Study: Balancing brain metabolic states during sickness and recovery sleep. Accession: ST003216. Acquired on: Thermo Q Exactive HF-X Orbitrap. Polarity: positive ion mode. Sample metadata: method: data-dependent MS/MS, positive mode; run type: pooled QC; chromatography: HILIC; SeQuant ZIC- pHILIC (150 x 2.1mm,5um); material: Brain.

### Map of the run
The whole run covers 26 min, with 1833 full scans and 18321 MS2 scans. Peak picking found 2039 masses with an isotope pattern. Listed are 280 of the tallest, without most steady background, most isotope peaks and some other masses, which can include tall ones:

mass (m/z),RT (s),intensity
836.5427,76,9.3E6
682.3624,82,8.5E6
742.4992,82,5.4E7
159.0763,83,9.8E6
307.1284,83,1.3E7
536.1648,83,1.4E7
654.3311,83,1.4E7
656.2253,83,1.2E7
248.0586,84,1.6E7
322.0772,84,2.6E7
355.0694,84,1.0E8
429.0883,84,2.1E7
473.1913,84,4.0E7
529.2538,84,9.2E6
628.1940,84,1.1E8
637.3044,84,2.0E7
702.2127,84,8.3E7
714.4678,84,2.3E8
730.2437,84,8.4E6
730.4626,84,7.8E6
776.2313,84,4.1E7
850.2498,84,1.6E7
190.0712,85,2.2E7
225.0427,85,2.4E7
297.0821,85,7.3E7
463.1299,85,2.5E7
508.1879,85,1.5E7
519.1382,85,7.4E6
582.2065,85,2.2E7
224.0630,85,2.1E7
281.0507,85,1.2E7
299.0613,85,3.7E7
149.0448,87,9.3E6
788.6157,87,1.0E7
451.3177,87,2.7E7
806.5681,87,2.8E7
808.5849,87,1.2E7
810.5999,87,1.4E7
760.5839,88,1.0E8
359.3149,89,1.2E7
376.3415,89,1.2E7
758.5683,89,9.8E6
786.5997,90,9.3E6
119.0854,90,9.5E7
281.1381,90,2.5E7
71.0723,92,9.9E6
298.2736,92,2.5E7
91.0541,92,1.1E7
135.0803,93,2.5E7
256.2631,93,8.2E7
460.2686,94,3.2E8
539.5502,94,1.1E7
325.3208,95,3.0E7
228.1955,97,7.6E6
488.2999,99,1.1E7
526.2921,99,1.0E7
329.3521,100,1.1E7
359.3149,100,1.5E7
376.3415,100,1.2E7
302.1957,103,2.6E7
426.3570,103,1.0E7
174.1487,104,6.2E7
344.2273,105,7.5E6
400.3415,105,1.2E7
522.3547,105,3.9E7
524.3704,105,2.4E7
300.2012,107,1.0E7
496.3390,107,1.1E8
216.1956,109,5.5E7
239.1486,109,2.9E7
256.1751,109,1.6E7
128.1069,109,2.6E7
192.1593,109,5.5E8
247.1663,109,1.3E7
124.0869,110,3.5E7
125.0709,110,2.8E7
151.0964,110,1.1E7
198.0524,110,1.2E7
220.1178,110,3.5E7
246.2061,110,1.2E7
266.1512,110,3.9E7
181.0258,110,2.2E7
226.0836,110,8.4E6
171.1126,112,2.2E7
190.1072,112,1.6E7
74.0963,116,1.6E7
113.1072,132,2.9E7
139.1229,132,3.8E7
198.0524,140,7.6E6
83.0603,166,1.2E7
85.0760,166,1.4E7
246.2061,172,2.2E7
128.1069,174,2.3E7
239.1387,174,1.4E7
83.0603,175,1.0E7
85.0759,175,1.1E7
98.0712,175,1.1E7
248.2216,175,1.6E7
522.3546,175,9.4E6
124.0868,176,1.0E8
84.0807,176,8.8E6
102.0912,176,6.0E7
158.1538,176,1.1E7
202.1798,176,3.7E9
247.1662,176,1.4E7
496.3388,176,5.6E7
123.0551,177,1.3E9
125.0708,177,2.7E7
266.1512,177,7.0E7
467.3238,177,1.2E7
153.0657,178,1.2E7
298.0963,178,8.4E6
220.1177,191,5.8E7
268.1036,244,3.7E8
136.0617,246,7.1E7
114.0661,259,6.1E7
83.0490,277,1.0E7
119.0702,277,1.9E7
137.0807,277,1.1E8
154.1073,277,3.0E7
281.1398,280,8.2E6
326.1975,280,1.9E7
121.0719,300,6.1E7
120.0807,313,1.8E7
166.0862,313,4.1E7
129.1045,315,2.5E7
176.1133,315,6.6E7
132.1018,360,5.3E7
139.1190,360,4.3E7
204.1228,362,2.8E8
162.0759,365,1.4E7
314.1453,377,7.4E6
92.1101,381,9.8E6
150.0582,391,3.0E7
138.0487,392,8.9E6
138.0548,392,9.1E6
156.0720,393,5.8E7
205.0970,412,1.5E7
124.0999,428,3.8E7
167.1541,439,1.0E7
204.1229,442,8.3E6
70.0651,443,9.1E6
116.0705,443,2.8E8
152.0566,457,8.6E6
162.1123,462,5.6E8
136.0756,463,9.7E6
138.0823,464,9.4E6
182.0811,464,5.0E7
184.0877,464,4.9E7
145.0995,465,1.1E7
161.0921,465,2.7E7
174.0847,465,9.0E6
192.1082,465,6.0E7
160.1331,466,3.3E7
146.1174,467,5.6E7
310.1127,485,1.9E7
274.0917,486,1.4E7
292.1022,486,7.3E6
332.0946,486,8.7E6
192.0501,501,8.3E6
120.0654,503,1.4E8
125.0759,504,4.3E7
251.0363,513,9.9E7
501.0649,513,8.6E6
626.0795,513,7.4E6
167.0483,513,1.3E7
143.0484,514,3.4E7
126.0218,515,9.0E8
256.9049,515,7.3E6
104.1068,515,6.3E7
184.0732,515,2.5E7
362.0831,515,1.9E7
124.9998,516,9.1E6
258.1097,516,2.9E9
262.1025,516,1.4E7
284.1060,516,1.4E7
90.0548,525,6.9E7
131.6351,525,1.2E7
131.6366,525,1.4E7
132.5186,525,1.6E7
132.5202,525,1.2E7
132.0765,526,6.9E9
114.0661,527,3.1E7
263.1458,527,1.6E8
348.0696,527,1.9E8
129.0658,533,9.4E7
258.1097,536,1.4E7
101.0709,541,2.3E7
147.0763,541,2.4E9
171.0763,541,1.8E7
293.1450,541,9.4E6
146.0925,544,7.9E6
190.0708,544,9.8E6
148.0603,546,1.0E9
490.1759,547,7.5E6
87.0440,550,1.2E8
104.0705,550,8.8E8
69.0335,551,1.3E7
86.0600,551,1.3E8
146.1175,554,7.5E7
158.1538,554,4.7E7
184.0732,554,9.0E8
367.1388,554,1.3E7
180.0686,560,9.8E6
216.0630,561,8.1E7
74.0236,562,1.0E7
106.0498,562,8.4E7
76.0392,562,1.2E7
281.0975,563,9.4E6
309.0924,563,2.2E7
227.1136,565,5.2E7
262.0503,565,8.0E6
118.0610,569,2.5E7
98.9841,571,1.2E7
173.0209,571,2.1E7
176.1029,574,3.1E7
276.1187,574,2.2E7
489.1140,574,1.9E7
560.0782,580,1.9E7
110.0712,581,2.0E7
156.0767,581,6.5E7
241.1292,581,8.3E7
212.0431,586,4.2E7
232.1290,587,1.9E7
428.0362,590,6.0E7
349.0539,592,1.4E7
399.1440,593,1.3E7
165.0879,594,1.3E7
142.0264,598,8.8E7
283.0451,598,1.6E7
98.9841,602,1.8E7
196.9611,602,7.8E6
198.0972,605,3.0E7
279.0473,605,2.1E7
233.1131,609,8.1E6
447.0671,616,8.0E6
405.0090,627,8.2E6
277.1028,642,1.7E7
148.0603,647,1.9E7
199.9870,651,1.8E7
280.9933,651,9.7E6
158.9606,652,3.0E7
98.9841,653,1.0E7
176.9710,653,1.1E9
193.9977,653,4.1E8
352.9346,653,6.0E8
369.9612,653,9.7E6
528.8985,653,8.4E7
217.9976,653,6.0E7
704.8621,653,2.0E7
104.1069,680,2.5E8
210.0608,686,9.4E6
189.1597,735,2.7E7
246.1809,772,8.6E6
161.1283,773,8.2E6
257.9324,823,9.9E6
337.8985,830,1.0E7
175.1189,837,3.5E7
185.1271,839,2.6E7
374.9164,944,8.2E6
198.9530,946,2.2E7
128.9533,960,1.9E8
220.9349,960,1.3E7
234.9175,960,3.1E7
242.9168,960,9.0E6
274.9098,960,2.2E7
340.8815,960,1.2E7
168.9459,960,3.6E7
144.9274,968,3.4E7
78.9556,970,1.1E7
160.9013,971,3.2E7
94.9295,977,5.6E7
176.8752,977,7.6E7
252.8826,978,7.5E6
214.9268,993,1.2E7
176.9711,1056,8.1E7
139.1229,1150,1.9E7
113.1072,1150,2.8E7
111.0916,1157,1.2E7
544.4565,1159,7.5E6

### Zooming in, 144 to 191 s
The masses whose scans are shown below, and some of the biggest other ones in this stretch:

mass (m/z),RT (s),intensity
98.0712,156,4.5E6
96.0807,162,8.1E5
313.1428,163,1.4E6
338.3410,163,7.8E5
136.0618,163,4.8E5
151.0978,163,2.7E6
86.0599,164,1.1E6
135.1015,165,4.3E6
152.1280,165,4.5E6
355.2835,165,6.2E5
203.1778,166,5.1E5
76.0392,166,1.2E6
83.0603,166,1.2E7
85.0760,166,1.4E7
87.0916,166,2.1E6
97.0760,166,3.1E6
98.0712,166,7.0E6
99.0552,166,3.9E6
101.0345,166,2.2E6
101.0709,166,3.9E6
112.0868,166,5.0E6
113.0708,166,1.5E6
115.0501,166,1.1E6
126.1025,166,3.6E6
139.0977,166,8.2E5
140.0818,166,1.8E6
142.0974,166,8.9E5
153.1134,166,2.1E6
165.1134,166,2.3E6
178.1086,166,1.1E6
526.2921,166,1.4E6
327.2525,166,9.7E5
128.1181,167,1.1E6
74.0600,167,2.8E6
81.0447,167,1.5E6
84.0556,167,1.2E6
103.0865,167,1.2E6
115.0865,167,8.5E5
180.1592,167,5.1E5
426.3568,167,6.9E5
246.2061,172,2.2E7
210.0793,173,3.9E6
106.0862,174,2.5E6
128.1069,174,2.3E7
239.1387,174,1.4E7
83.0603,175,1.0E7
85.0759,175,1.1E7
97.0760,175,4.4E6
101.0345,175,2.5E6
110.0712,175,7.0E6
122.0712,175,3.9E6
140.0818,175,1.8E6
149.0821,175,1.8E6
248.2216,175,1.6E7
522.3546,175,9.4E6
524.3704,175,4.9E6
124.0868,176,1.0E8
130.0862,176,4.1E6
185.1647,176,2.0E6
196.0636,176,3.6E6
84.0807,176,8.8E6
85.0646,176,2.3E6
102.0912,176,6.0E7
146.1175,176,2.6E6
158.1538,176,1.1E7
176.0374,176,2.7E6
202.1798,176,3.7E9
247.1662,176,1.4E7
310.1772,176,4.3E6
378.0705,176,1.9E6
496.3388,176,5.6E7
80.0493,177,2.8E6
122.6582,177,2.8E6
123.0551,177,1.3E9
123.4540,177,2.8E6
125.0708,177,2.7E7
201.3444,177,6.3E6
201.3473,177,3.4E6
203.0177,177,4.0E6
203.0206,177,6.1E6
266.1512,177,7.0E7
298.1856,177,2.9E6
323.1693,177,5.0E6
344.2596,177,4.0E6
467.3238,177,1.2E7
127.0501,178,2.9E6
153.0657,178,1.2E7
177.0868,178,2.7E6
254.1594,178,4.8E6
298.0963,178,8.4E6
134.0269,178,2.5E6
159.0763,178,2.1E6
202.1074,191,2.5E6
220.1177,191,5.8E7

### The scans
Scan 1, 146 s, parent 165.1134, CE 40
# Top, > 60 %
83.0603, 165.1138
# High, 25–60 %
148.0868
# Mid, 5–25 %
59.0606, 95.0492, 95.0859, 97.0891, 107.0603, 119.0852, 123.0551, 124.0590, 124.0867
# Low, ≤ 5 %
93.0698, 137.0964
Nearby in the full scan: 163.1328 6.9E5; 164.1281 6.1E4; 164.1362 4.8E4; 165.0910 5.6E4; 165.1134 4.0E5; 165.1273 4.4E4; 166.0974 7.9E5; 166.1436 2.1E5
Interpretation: Ion formula C8H13N4+; adduct and structure open. (p = 1.00).
Peaks: 165.1138: C8H13N4+ precursor | 148.0868: C8H10N3+ (loss of NH3) | 124.0867: C6H10N3+ (loss of C2H3N) | 107.0603: C6H7N2+ (loss of C2H6N2) | 83.0603: C4H7N2+ (loss of C4H6N2) | 59.0606: C2H7N2+ (loss of C6H6N2)

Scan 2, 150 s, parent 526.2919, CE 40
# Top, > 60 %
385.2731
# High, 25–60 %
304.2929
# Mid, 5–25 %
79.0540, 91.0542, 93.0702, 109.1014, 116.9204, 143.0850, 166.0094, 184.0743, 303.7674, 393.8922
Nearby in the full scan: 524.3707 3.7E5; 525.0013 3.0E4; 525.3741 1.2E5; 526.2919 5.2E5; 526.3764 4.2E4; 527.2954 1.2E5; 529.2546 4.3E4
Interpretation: Ion formula C27H45NO7P+; adduct and structure open. (p = 0.92). Class: Glycerophospholipids.
Peaks: 385.2731: C25H37O3+ (loss of C2H8NO4P) | 143.0850: C11H11+ | 109.1014: C8H13+ | 93.0702: C7H9+ | 91.0542: C7H7+ | 79.0540: C6H7+

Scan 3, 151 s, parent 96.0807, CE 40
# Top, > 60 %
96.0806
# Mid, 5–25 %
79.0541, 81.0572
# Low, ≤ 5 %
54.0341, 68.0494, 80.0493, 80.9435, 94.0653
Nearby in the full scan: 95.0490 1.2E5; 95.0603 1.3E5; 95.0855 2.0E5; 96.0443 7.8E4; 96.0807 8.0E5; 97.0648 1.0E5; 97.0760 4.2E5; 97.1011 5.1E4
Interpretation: Ion formula C6H10N+; adduct and structure open. (p = 1.00).
Peaks: 96.0806: C6H10N+ precursor | 80.0493: C5H6N+ (loss of CH4) | 79.0541: C6H7+ (loss of NH3) | 68.0494: C4H6N+ (loss of C2H4) | 54.0341: C3H4N+ (loss of C3H6)

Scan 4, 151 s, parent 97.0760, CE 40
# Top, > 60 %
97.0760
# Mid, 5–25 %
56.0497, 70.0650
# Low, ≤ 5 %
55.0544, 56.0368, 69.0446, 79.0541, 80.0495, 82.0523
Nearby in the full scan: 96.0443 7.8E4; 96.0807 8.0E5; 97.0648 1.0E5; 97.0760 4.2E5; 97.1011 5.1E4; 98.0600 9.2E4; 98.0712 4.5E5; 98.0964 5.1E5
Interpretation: Ion formula C5H9N2+; adduct and structure open. (p = 1.00).
Peaks: 97.0760: C5H9N2+ precursor | 80.0495: C5H6N+ (loss of NH3) | 70.0650: C4H8N+ (loss of HCN) | 69.0446: C3H5N2+ (loss of C2H4) | 56.0497: C3H6N+ (loss of C2H3N) | 55.0544: C4H7+ (loss of CH2N2)

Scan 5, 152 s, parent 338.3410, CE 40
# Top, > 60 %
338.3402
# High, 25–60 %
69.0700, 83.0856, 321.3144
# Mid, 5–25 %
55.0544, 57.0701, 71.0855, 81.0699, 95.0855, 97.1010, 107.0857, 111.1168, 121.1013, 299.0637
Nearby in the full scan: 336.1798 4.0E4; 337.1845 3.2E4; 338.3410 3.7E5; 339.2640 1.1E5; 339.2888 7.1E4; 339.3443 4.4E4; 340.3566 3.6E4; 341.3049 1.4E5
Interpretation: Ion formula C22H44NO+; adduct and structure open. (p = 1.00).
Peaks: 338.3402: C22H44NO+ precursor | 321.3144: C22H41O+ (loss of NH3) | 121.1013: C9H13+ | 111.1168: C8H15+ | 107.0857: C8H11+ | 97.1010: C7H13+ | 95.0855: C7H11+ | 83.0856: C6H11+ | 81.0699: C6H9+ | 71.0855: C5H11+ | 69.0700: C5H9+ | 57.0701: C4H9+ | 55.0544: C4H7+

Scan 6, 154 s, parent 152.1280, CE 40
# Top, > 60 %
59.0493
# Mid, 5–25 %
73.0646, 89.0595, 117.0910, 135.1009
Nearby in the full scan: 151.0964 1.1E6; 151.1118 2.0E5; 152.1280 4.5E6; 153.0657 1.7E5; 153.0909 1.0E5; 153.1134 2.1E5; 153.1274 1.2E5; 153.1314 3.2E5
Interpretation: C6H18NO3+; most likely C6H14O3 as [M+NH4]+. No structure assigned. (p = 0.98). Class: Organooxygen compounds.
Peaks: 135.1009: C6H15O3+ (loss of NH3) | 117.0910: C6H13O2+ (loss of H2O + NH3) | 89.0595: C4H9O2+ | 73.0646: C4H9O+ | 59.0493: C3H7O+

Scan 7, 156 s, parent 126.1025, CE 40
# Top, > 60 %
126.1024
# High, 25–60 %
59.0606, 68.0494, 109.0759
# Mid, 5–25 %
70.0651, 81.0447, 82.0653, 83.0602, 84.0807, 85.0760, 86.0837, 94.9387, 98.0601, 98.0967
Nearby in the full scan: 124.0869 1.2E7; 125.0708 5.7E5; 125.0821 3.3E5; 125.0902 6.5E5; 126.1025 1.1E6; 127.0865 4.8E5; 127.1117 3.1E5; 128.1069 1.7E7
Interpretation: Ion formula C6H12N3+; adduct and structure open. (p = 1.00).
Peaks: 126.1024: C6H12N3+ precursor | 109.0759: C6H9N2+ (loss of NH3) | 85.0760: C4H9N2+ (loss of C2H3N) | 84.0807: C5H10N+ (loss of CH2N2) | 83.0602: C4H7N2+ (loss of C2H5N) | 82.0653: C5H8N+ (loss of CH4N2) | 81.0447: C4H5N2+ (loss of C2H7N) | 70.0651: C4H8N+ (loss of C2H4N2) | 68.0494: C4H6N+ (loss of C2H6N2) | 59.0606: C2H7N2+ (loss of C4H5N)

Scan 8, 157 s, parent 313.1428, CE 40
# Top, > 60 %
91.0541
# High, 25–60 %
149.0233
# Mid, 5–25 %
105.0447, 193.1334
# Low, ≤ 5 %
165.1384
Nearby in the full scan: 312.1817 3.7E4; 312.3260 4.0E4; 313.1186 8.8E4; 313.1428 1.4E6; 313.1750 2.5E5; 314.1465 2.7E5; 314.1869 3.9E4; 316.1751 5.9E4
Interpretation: By mass alone: 105.0447 C6H5N2+, 91.0541 C7H7+. Possible markers: 91.0541 (benzyl or tropylium).

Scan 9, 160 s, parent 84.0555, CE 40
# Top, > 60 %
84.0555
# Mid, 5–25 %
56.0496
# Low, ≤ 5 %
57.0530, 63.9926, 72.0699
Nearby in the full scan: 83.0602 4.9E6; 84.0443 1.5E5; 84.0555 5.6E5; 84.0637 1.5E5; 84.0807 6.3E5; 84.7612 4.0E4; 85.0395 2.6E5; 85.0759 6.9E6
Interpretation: C3H6N3+; most likely C3H5N3 as [M+H]+. No structure assigned. The spectrum may be mixed.

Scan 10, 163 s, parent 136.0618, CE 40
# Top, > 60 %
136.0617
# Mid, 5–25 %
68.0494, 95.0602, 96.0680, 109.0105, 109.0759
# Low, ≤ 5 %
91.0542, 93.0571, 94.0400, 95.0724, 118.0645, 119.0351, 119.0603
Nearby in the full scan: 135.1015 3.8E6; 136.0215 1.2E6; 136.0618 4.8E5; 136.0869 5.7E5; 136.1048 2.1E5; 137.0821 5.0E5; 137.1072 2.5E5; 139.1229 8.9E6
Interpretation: Ion formula C5H6N5+; adduct and structure open. The spectrum may be mixed.

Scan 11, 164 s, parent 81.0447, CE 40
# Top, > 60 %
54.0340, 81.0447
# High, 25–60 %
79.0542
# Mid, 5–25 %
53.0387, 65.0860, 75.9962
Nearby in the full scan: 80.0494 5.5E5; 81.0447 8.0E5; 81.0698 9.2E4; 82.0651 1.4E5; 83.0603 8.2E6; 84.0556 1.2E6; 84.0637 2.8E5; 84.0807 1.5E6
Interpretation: Elutes with scan 7, whose fragments include this mass, so it may be a piece formed before the scan. Going by this scan only: Precursor loses HCN to 54.0340. By mass alone: 54.0340 C3H4N+, 53.0387 C4H5+.

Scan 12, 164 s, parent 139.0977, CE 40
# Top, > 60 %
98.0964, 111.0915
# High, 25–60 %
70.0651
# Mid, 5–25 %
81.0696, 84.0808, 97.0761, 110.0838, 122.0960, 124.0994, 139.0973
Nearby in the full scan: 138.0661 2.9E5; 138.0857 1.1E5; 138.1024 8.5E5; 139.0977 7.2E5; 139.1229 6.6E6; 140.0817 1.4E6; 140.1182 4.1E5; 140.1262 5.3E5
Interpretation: C6H11N4+; most likely C6H10N4 as [M+H]+. No structure assigned. The spectrum may be mixed.

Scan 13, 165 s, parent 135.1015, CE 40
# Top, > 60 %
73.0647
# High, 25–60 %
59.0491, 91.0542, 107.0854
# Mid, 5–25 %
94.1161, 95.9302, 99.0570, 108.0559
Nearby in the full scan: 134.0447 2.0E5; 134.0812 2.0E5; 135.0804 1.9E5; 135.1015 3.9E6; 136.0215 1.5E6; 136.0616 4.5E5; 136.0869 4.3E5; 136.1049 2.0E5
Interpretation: C6H15O3+; most likely C6H14O3 as [M+H]+. No structure assigned.

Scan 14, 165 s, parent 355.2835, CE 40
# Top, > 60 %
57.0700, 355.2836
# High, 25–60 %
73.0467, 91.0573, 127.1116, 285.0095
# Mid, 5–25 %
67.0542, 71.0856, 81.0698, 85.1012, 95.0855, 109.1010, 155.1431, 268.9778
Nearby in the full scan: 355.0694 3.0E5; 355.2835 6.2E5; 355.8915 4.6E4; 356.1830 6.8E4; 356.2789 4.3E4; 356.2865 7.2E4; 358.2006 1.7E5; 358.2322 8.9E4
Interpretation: Tentative composition C21H39O4+. May be an in-source fragment. (p = 0.70).
Peaks: 355.2836: C21H39O4+ precursor | 155.1431: C10H19O+ | 127.1116: C8H15O+ | 109.1010: C8H13+ | 95.0855: C7H11+ | 85.1012: C6H13+ | 81.0698: C6H9+ | 71.0856: C5H11+ | 67.0542: C5H7+ | 57.0700: C4H9+

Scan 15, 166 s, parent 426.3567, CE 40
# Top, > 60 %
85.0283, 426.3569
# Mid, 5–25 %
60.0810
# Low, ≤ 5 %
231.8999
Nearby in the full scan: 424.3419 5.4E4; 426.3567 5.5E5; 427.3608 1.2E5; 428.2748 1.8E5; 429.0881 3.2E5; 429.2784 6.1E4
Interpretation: Tentative composition C25H48NO4+. (p = 0.88). Class: Fatty Acyls.
Peaks: 426.3569: C25H48NO4+ precursor | 85.0283: C4H5O2+ | 60.0810: C3H10N+

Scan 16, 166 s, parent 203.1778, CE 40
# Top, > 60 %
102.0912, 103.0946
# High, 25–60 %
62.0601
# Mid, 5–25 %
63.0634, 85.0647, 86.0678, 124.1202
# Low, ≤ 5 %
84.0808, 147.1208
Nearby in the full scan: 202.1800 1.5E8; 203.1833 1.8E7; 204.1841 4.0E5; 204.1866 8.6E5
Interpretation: Possibly a dimer of the ion at 102.0912. The spectrum may be mixed.

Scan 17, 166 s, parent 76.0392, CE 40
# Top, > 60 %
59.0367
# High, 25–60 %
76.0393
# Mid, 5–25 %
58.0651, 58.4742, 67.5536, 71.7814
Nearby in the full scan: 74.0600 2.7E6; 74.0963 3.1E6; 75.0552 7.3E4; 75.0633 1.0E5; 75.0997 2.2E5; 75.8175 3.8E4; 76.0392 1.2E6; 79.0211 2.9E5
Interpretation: C2H6NO2+; most likely C2H5NO2 as [M+H]+. No structure assigned. (p = 1.00).
Candidates for C2H5NO2 [M+H]+, with the chance of each: Acetohydroxamic acid, CC(=O)NO, p=32% | aci-nitroethane, CC=[N+]([O-])O, p=14% | 1-hydroperoxyethenamine, C=C(N)OO, p=3% | not listed, p=51%

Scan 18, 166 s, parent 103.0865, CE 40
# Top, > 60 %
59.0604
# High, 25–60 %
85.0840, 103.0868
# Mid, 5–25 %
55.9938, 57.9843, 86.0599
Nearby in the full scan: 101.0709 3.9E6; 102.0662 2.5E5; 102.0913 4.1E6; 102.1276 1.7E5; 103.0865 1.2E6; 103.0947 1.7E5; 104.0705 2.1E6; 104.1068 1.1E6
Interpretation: Precursor loses NH3 to 86.0599. By mass alone: 86.0599 C4H8NO+, 59.0604 C2H7N2+.

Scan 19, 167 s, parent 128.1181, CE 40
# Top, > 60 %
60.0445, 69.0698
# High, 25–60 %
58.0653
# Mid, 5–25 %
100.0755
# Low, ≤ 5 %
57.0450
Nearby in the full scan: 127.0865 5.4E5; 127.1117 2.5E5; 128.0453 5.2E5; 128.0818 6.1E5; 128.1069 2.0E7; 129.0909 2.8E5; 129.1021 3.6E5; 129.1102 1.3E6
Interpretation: C6H14N3+; most likely C6H13N3 as [M+H]+. No structure assigned. (p = 0.75) The spectrum may be mixed.
Peaks: 69.0698: C5H9+ (loss of CH5N3) | 58.0653: C3H8N+ (loss of C3H6N2) | 57.0450: C2H5N2+ (loss of C4H9N)
Candidates for C6H13N3 [M+H]+, with the chance of each: Galegine, CC(C)=CCNC(=N)N, p=33% | 2-pent-4-enylguanidine, C=CCCCN=C(N)N, p=7% | not listed, p=60%

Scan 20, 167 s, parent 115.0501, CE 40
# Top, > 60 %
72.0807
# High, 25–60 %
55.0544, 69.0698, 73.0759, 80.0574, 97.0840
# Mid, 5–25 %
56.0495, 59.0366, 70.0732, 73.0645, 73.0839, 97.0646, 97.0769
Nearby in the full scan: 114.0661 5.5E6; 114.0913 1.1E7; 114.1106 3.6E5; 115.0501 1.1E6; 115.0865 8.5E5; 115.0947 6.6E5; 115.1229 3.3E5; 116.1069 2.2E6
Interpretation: By mass alone: 56.0495 C3H6N+. The spectrum may be mixed.

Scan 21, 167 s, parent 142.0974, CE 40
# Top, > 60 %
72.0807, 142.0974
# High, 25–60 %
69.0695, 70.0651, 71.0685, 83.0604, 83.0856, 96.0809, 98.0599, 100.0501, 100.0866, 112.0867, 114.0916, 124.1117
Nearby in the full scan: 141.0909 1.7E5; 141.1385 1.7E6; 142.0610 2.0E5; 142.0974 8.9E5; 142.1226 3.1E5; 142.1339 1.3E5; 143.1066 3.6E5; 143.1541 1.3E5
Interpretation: C6H12N3O+; most likely C6H11N3O as [M+H]+. No structure assigned. (p = 0.73).
Peaks: 142.0974: C6H12N3O+ precursor | 112.0867: C5H10N3+ (loss of CH2O) | 100.0866: C4H10N3+ (loss of C2H2O) | 100.0501: C3H6N3O+ (loss of C3H6) | 98.0599: C5H8NO+ (loss of CH4N2) | 83.0604: C4H7N2+ (loss of C2H5NO) | 72.0807: C4H10N+ (loss of C2H2N2O) | 70.0651: C4H8N+ (loss of C2H4N2O) | 69.0695: C5H9+ (loss of CH3N3O)

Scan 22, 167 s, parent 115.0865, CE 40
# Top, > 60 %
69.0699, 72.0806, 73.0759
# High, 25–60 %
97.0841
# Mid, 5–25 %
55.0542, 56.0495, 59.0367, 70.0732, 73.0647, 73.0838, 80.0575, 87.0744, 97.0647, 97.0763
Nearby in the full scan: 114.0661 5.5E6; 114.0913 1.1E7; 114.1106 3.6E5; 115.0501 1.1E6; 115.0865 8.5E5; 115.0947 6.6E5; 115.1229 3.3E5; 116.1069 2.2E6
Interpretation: Precursor loses C2H2O to 73.0759, HNCO to 72.0806. Ranked ion formulas (unconfirmed): C5H11N2O+, score 0.87. The first would be C5H10N2O as [M+H]+. Under C5H11N2O+: fragment formulas: 97.0763 C5H9N2+, 73.0759 C3H9N2+, 73.0647 C4H9O+, 72.0806 C4H10N+, 56.0495 C3H6N+, 55.0542 C4H7+. The spectrum may be mixed.

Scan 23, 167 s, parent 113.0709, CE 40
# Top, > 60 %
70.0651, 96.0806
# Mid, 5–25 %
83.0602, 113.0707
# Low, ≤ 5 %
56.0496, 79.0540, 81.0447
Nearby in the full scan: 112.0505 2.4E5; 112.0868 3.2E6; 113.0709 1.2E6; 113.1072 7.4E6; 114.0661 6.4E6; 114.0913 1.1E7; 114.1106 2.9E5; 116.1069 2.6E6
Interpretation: C5H9N2O+; most likely C5H8N2O as [M+H]+. No structure assigned. The spectrum may be mixed.

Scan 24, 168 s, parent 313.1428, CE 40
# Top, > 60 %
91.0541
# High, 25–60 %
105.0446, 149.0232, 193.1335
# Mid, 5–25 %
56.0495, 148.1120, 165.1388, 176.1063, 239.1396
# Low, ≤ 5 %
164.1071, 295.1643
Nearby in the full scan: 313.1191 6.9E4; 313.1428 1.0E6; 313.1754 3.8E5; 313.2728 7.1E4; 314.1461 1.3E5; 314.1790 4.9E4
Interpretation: [M+H]+ of C19H20O4; a weak lead is Benzyl butyl phthalate, CCCCOC(=O)c1ccccc1C(=O)OCc1ccccc1 or something close to it. This spectrum alone may not be enough to confirm it. (p = 0.50).
Peaks: 149.0232: C8H5O3+ (loss of C11H16O) | 91.0541: C7H7+

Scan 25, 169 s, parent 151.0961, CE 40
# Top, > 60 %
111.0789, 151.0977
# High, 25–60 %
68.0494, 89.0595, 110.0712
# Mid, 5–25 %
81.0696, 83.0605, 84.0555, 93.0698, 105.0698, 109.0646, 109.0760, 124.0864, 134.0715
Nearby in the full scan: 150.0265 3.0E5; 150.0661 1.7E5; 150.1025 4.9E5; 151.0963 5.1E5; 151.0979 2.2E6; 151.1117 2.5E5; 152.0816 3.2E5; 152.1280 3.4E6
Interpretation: Tentative composition C6H15O4+. This ion alone may not settle the call. Some main peaks are unassigned, so the spectrum may be mixed.

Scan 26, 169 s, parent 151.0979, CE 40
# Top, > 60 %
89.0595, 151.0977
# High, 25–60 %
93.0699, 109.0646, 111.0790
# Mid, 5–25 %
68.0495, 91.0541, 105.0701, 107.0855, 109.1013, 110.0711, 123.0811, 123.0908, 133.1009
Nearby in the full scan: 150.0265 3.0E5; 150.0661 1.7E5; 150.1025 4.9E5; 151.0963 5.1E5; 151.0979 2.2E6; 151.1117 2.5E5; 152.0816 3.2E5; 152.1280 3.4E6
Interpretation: Ion formula C7H11N4+; adduct and structure open. A better scan would help confirm this.

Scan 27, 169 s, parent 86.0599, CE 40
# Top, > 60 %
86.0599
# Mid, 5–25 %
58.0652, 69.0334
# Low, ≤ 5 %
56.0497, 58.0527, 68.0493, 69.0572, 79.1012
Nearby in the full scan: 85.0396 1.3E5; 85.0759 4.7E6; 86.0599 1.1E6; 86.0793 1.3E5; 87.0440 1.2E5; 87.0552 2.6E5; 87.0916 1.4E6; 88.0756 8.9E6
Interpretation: C4H8NO+; most likely C4H7NO as [M+H]+. No structure assigned. (p = 0.83).
Peaks: 86.0599: C4H8NO+ precursor | 69.0334: C4H5O+ (loss of NH3) | 68.0493: C4H6N+ (loss of H2O) | 58.0652: C3H8N+ (loss of CO) | 56.0497: C3H6N+ (loss of CH2O)

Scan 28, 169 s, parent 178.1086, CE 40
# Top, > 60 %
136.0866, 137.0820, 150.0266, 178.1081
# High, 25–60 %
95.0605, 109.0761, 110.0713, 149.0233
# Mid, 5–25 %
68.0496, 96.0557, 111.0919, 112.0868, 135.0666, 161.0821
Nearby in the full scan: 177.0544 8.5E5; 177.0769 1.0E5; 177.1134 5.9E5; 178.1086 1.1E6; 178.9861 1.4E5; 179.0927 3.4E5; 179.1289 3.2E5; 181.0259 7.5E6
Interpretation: Ion formula C8H12N5+; adduct and structure open. (p = 1.00).
Peaks: 178.1081: C8H12N5+ precursor | 161.0821: C8H9N4+ (loss of NH3) | 137.0820: C6H9N4+ (loss of C2H3N) | 136.0866: C7H10N3+ (loss of CH2N2) | 135.0666: C6H7N4+ (loss of C2H5N) | 112.0868: C5H10N3+ (loss of C3H2N2) | 111.0919: C6H11N2+ (loss of C2HN3) | 110.0713: C5H8N3+ (loss of C3H4N2) | 109.0761: C6H9N2+ (loss of C2H3N3) | 96.0557: C4H6N3+ (loss of C4H6N2) | 95.0605: C5H7N2+ (loss of C3H5N3) | 68.0496: C4H6N+ (loss of C4H6N4)

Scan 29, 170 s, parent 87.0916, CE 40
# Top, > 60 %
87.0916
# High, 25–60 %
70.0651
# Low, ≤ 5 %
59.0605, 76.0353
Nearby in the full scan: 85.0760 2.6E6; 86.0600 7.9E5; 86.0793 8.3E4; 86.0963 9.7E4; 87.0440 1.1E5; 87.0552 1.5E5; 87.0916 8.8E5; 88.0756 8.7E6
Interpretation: C4H11N2+; most likely C4H10N2 as [M+H]+. No structure assigned. (p = 0.73).
Peaks: 87.0916: C4H11N2+ precursor | 70.0651: C4H8N+ (loss of NH3) | 59.0605: C2H7N2+ (loss of C2H4)
Candidates for C4H10N2 [M+H]+, with the chance of each: 3-iminobutan-2-amine, CC(=N)C(C)N, p=14% | 2-methylcyclopropane-1,1-diamine, CC1CC1(N)N, p=9% | but-3-ene-2,2-diamine, C=CC(C)(N)N, p=4% | not listed, p=73%

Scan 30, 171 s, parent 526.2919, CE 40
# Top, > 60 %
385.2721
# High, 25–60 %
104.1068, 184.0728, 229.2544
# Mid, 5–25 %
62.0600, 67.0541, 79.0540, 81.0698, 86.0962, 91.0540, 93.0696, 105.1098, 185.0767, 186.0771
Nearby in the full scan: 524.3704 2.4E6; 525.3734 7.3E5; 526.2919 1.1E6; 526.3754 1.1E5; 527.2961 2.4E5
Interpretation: Ion formula C27H45NO7P+; adduct and structure open. (p = 0.96). Class: Glycerophospholipids.
Peaks: 385.2721: C25H37O3+ (loss of C2H8NO4P) | 184.0728: C5H15NO4P+ | 104.1068: C5H14NO+ | 93.0696: C7H9+ | 91.0540: C7H7+ | 86.0962: C5H12N+ | 81.0698: C6H9+ | 79.0540: C6H7+ | 67.0541: C5H7+ | 62.0600: C2H8NO+

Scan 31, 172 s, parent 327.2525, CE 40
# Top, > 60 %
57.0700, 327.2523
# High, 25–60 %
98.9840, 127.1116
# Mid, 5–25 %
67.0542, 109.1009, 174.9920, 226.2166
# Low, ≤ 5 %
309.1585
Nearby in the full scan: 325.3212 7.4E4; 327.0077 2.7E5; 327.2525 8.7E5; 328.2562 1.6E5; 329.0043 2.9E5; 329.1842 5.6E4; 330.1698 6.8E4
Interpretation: Ion formula C19H35O4+; adduct and structure open. May be an in-source fragment. (p = 0.98).
Peaks: 327.2523: C19H35O4+ precursor | 127.1116: C8H15O+ | 109.1009: C8H13+ | 67.0542: C5H7+ | 57.0700: C4H9+

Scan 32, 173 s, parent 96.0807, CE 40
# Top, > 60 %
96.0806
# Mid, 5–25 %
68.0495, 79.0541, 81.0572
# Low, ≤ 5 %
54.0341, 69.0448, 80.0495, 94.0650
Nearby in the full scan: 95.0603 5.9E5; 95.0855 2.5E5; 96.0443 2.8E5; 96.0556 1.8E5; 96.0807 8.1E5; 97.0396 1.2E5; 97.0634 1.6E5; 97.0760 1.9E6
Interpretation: Ion formula C6H10N+; adduct and structure open. A better scan would help confirm this. (p = 0.98).
Peaks: 96.0806: C6H10N+ precursor | 80.0495: C5H6N+ (loss of CH4) | 79.0541: C6H7+ (loss of NH3) | 68.0495: C4H6N+ (loss of C2H4) | 54.0341: C3H4N+ (loss of C3H6)

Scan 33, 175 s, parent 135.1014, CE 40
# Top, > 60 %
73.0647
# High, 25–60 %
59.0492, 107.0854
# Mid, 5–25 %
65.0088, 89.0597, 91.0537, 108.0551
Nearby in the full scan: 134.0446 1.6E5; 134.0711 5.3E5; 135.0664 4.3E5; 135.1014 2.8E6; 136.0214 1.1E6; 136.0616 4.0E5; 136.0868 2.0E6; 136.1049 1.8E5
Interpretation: [M+H]+ of C6H14O3; a weak lead is 2-(2-Ethoxyethoxy)ethanol, CCOCCOCCO or something close to it. (p = 0.52). Class: Organooxygen compounds.
Peaks: 89.0597: C4H9O2+ (loss of C2H6O) | 73.0647: C4H9O+ (loss of C2H6O2) | 59.0492: C3H7O+ (loss of C3H8O2)
Candidates for C6H14O3 [M+H]+, with the chance of each: 2-(2-Ethoxyethoxy)ethanol, CCOCCOCCO, p=45% | not listed, p=55%

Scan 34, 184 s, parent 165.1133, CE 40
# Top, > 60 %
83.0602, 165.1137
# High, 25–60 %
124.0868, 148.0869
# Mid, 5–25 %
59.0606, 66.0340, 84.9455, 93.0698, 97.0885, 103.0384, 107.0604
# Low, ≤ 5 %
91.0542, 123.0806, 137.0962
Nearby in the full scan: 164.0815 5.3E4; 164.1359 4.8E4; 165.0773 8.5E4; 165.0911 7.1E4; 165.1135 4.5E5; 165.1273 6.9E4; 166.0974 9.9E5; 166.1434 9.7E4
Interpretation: Ion formula C8H13N4+; adduct and structure open. (p = 1.00).
Peaks: 165.1137: C8H13N4+ precursor | 148.0869: C8H10N3+ (loss of NH3) | 124.0868: C6H10N3+ (loss of C2H3N) | 107.0604: C6H7N2+ (loss of C2H6N2) | 83.0602: C4H7N2+ (loss of C4H6N2) | 66.0340: C4H4N+ (loss of C4H9N3) | 59.0606: C2H7N2+ (loss of C6H6N2)

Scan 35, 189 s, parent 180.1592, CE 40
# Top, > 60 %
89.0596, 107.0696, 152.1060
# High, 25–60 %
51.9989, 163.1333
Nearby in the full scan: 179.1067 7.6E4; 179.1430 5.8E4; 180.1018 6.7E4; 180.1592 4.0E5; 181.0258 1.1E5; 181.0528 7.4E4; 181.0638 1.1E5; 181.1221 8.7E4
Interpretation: Ion formula C8H22NO3+; adduct and structure open. (p = 1.00).
Peaks: 163.1333: C8H19O3+ (loss of NH3) | 107.0696: C4H11O3+ (loss of C4H11N) | 89.0596: C4H9O2+

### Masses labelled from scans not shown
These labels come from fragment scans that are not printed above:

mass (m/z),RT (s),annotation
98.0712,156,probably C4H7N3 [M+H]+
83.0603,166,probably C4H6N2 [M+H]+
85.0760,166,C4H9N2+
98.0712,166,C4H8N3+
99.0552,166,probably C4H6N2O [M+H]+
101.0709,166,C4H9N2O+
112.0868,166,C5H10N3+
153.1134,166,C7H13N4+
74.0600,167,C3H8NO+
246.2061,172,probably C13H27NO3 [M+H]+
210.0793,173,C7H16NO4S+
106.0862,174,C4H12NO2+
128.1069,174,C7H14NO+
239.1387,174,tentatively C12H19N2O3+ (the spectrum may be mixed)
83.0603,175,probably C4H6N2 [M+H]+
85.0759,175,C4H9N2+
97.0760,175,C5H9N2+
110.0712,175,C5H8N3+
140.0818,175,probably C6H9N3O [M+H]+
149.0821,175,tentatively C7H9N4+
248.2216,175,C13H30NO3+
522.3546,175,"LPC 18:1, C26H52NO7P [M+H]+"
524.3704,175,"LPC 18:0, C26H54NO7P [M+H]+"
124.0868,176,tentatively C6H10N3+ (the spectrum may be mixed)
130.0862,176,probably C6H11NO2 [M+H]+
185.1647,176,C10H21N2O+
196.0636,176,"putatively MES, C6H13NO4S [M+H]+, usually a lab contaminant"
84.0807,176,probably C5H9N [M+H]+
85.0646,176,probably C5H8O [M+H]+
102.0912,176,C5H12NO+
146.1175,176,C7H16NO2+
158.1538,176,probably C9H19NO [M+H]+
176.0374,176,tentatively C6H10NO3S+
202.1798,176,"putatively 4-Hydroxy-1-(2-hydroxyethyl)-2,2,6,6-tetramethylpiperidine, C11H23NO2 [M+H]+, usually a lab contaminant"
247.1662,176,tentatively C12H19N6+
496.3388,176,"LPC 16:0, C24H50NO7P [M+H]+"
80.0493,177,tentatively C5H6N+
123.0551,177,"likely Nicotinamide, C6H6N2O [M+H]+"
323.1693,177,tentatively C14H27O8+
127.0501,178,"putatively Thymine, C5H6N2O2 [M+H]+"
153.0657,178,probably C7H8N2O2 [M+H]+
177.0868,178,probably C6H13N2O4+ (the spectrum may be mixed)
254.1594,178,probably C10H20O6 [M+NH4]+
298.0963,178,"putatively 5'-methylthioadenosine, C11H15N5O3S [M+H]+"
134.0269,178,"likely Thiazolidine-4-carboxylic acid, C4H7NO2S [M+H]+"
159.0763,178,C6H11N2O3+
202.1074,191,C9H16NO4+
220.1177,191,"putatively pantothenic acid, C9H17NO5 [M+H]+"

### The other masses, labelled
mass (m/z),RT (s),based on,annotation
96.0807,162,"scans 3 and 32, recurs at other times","C6H10N+ (perhaps background, or a peak's tail)"
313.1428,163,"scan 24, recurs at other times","tentatively Benzyl butyl phthalate or an isomer, C19H20O4 [M+H]+, usually a lab contaminant (perhaps background, or a peak's tail)"
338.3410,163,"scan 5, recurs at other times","C22H44NO+ (perhaps background, or a peak's tail)"
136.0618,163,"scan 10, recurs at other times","probably C5H6N5+ (the spectrum may be mixed) (perhaps background, or a peak's tail)"
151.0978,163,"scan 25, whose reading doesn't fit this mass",unlabelled
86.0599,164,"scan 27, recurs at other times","probably C4H7NO [M+H]+ (perhaps background, or a peak's tail)"
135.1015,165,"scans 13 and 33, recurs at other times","tentatively 2-(2-Ethoxyethoxy)ethanol or an isomer, C6H14O3 [M+H]+, usually a lab contaminant (perhaps background, or a peak's tail)"
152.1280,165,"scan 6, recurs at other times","probably C6H14O3 [M+NH4]+ (perhaps background, or a peak's tail)"
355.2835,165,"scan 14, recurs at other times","tentatively C21H39O4+ (perhaps background, or a peak's tail)"
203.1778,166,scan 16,unlabelled
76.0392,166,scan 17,probably C2H5NO2 [M+H]+
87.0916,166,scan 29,probably C4H10N2 [M+H]+
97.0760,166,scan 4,C5H9N2+
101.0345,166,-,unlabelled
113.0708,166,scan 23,probably C5H8N2O [M+H]+ (the spectrum may be mixed)
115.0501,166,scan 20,unlabelled
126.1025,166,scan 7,C6H12N3+
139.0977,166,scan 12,probably C6H10N4 [M+H]+ (the spectrum may be mixed)
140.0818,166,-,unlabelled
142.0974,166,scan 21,probably C6H11N3O [M+H]+
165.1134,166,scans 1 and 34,C8H13N4+
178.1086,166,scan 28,C8H12N5+
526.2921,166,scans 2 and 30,C27H45NO7P+
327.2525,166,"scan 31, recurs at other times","probably C19H35O4+ (perhaps background, or a peak's tail)"
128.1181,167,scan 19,probably C6H13N3 [M+H]+ (the spectrum may be mixed)
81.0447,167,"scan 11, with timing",probably an in-source fragment of the molecule that gives 126.1025 (C6H12N3+)
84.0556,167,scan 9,probably C3H5N3 [M+H]+ (the spectrum may be mixed)
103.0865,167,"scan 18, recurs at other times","unlabelled (perhaps background, or a peak's tail)"
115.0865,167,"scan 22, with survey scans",probably an isotope peak of 112.0868
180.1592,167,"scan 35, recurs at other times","C8H22NO3+ (perhaps background, or a peak's tail)"
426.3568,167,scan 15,tentatively C25H48NO4+
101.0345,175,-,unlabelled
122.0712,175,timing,probably [M+H-H2O]+ of the molecule that gives 140.0818 (C6H9N3O)
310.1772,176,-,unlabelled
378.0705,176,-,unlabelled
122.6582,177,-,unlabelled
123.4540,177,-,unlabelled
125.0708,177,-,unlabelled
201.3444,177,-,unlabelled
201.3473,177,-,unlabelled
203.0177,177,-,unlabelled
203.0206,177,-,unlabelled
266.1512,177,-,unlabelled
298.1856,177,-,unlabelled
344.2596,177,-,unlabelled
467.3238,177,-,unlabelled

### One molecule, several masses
- At 175 s, 2 masses probably come from one molecule, C6H9N3O: 140.0818 [M+H]+ and 122.0712 [M+H-H2O]+.